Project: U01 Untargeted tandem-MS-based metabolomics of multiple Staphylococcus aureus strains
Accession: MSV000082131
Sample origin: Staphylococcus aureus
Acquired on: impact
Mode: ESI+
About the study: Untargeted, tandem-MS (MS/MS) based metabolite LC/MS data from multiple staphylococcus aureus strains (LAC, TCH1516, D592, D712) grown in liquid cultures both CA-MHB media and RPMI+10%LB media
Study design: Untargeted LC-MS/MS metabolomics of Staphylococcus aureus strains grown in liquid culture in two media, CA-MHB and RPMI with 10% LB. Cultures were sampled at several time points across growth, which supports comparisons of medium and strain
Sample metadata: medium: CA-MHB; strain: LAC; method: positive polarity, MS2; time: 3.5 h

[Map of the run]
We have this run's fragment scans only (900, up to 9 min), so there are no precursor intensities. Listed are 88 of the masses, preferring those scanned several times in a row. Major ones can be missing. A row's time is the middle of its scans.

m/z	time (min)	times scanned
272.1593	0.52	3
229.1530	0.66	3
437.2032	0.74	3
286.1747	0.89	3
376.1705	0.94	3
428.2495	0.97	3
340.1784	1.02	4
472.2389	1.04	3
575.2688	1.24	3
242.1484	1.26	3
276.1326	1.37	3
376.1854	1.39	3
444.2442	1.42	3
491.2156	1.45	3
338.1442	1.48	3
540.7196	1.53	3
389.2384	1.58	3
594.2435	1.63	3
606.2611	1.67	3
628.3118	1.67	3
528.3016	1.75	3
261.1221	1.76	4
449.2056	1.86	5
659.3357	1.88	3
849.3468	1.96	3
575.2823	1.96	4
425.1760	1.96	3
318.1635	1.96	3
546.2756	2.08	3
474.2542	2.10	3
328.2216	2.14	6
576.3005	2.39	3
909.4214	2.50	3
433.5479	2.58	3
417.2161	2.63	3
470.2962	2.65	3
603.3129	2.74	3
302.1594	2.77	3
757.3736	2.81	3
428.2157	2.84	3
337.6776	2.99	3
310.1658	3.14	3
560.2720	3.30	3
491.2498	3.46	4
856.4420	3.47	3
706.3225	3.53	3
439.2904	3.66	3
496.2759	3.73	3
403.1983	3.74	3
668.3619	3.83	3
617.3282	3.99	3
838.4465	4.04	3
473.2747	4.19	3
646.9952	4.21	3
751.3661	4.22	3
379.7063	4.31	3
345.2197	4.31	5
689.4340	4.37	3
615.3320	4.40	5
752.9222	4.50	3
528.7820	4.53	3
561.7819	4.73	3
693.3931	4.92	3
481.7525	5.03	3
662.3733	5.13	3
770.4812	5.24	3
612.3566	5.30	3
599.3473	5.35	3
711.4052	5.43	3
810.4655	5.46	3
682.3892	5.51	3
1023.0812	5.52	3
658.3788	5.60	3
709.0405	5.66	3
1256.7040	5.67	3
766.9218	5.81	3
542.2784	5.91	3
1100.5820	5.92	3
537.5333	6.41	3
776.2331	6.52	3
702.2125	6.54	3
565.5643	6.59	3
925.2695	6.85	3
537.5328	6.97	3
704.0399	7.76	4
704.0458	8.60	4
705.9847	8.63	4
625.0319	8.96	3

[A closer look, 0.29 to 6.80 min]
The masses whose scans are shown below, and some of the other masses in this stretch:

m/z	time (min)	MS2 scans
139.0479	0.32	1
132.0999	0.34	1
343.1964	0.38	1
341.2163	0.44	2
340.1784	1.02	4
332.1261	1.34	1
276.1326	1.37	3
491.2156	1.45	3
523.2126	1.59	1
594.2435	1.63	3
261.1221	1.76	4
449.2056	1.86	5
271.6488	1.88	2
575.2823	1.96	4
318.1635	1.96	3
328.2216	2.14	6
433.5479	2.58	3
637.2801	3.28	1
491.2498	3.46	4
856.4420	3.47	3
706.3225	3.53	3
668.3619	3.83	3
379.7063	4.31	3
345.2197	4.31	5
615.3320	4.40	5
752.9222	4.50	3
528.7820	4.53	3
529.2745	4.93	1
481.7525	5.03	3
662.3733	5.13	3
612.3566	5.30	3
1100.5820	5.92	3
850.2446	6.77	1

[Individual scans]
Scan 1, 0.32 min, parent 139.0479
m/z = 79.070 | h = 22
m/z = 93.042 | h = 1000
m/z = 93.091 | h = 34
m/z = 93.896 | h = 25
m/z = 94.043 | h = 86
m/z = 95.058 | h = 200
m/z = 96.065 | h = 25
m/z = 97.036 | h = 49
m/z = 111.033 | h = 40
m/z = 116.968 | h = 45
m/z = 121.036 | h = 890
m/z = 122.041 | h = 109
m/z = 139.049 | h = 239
Neutral losses: CO2 to 95.058, CH2O2 to 93.042. Candidate ion formulas, none certain: C4H8N2NaO2+, score 0.18. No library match.

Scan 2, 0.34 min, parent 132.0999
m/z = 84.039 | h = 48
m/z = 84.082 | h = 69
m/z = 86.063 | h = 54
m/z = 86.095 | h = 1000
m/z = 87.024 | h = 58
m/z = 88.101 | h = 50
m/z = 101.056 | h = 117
Neutral losses: CH5N to 101.056, CH2O2 to 86.095. Small ions: 86.095 C5H12N+. Commonly read as 86.095 (leucine or isoleucine immonium), though other structures fit. No confident formula. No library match.

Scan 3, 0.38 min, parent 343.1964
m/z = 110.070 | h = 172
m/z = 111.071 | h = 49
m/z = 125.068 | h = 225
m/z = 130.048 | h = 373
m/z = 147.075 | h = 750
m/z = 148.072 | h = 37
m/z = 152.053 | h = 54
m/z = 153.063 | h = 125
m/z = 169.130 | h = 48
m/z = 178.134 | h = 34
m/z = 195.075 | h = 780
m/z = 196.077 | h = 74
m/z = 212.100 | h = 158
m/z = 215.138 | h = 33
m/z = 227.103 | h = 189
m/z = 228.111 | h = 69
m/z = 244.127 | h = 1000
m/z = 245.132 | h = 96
C15H27N4O5+; most likely C15H26N4O5 as [M+H]+. No structure assigned. Estimated probability 0.93.
Structure candidates for C15H26N4O5 [M+H]+, most likely first: Val-Pro-Gln, CC(C)C(N)C(=O)N1CCCC1C(=O)NC(CCC(N)=O)C(=O)O (53%); other (47%)
Annotated peaks: 244.127 = C10H18N3O4+ (loss of C5H9NO); 228.111 = C13H14N3O+; 227.103 = C10H15N2O4+; 195.075 = C9H11N2O3+; 147.075 = C5H11N2O3+; 110.070 = C5H8N3+

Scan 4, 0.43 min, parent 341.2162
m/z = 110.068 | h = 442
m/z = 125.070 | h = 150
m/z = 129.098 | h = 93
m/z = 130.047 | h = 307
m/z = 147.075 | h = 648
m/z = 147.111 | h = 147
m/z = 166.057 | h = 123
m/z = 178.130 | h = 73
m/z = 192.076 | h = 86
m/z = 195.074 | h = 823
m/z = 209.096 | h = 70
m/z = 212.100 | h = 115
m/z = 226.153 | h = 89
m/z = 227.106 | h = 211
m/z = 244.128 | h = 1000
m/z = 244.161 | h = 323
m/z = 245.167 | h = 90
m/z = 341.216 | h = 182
C16H29N4O4+; most likely C16H28N4O4 as [M+H]+. No structure assigned. Estimated probability 0.97.
Annotated peaks: 341.216 = C16H29N4O4+ (precursor); 244.128 = C10H18N3O4+ (loss of C6H11N); 226.153 = C11H20N3O2+; 212.100 = C9H14N3O3+; 195.074 = C9H11N2O3+; 147.111 = C6H15N2O2+; 147.075 = C5H11N2O3+; 125.070 = C6H9N2O+

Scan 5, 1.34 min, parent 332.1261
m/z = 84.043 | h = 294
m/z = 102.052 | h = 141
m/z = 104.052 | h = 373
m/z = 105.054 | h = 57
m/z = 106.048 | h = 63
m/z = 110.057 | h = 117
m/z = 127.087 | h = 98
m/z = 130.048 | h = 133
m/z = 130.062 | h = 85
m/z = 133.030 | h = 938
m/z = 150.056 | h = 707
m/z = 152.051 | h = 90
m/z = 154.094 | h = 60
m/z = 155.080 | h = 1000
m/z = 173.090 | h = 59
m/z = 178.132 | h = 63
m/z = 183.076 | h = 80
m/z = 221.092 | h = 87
The ion is C13H22N3O5S+. Estimated probability 1.00.
Annotated peaks: 221.092 = C11H13N2O3+; 183.076 = C8H11N2O3+; 178.132 = C10H16N3+; 173.090 = C7H13N2O3+; 155.080 = C7H11N2O2+; 152.051 = C8H10NS+; 150.056 = C5H12NO2S+; 133.030 = C5H9O2S+; 130.048 = C5H8NO3+; 106.048 = C3H8NO3+; 104.052 = C4H10NS+; 84.043 = C4H6NO+

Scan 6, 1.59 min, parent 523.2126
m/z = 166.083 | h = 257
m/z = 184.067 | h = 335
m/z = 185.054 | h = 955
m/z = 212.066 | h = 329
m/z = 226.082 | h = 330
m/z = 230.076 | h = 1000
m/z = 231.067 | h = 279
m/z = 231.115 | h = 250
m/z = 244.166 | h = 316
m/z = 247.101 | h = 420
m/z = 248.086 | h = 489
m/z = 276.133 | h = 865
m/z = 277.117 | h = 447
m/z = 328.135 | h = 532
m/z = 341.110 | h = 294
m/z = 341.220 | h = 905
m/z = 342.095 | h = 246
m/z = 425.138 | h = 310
C22H31N6O9+; most likely C22H30N6O9 as [M+H]+. No structure assigned. Estimated probability 0.81.
Structure candidates for C22H30N6O9 [M+H]+, most likely first: NC(=O)CCC(NC(=O)C(CC(=O)O)NC(=O)C(N)CC(N)=O)C(=O)NC(Cc1ccccc1)C(=O)O (in silico) (20%); other (80%)
Annotated peaks: 425.138 = C16H21N6O8+ (loss of C6H10O); 342.095 = C18H16NO6+; 276.133 = C14H18N3O3+; 248.086 = C8H14N3O6+; 231.115 = C18H15+; 230.076 = C8H12N3O5+; 212.066 = C8H10N3O4+; 185.054 = C7H9N2O4+

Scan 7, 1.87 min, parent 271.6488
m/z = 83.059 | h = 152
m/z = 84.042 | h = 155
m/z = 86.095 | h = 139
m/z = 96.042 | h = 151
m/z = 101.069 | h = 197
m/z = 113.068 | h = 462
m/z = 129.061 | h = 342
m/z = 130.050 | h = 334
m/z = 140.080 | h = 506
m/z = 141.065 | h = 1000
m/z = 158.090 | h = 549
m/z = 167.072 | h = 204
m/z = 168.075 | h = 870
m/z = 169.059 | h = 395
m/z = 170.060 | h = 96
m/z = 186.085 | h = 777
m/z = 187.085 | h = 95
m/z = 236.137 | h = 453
No confident formula. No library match.

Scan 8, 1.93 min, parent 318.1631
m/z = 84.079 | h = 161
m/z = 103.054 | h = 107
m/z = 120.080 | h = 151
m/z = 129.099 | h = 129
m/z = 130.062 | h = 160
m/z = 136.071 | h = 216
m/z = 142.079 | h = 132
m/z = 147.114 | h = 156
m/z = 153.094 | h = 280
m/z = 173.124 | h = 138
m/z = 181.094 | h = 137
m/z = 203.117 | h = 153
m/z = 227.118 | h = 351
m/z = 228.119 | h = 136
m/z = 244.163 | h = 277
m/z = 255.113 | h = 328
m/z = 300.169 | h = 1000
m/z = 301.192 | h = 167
Ion formula probably C13H24N3O6+. This scan alone may not settle the call. Much of the strong signal is not assigned to this ion.

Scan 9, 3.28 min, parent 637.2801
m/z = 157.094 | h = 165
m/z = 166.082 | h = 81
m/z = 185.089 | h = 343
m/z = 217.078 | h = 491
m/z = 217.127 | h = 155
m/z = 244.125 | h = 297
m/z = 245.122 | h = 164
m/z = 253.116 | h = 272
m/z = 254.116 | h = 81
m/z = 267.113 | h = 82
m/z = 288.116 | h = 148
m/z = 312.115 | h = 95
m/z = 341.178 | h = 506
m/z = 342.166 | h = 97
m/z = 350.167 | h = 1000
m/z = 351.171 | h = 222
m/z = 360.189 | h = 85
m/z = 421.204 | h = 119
C28H41N6O11+; most likely C28H40N6O11 as [M+H]+. No structure assigned. Estimated probability 0.91. Class: Polypeptides. This scan alone may not settle the call.
Annotated peaks: 267.113 = C16H15N2O2+; 254.116 = C16H16NO2+; 245.122 = C9H17N4O4+; 244.125 = C5H18N5O6+; 217.127 = C8H17N4O3+; 166.082 = C4H12N3O4+

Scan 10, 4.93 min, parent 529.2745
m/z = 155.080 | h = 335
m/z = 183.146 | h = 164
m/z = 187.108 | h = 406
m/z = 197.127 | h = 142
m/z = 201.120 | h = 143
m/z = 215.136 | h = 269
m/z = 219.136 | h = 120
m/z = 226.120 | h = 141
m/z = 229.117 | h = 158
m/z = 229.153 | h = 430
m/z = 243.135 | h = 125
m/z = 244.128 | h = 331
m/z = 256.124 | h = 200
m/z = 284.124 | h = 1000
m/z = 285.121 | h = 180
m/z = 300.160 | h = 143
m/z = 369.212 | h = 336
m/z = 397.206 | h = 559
No confident formula. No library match.

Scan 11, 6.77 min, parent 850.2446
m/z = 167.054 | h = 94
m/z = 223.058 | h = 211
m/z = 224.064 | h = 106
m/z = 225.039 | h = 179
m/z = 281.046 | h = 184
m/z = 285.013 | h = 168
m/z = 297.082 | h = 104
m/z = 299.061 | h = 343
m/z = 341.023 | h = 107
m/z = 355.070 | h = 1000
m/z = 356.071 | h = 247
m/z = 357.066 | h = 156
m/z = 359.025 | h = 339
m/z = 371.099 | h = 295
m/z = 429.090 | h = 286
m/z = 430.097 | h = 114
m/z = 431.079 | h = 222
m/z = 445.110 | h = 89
Reads as siloxane background ion. Estimated probability 0.95.

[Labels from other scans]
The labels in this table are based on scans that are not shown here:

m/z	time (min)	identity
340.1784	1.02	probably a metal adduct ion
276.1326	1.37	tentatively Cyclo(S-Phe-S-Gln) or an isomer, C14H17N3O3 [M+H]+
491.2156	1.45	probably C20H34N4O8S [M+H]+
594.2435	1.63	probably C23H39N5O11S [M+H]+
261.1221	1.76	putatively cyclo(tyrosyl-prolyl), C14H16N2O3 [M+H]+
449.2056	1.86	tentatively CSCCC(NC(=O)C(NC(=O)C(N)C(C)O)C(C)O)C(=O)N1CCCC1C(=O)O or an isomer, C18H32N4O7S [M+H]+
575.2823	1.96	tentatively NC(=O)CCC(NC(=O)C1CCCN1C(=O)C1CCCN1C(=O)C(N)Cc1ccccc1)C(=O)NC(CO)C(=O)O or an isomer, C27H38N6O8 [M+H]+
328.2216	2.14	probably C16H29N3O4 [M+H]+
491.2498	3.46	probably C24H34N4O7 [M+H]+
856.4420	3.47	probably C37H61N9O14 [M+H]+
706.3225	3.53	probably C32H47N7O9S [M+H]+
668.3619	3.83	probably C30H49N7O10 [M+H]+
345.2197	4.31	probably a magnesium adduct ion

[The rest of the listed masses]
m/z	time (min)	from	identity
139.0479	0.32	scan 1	unknown
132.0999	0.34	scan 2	unknown
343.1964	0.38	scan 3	probably C15H26N4O5 [M+H]+
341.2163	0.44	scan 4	probably C16H28N4O4 [M+H]+
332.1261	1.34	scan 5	C13H22N3O5S+
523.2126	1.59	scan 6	probably C22H30N6O9 [M+H]+
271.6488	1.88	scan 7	unknown
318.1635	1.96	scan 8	tentatively C13H24N3O6+ (the spectrum may be mixed)
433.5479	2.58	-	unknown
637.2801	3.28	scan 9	probably C28H40N6O11 [M+H]+
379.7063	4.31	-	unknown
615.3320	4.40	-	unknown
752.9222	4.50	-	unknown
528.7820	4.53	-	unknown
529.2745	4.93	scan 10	unknown
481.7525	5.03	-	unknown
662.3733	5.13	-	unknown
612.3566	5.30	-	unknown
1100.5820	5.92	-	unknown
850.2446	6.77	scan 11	probably a siloxane background ion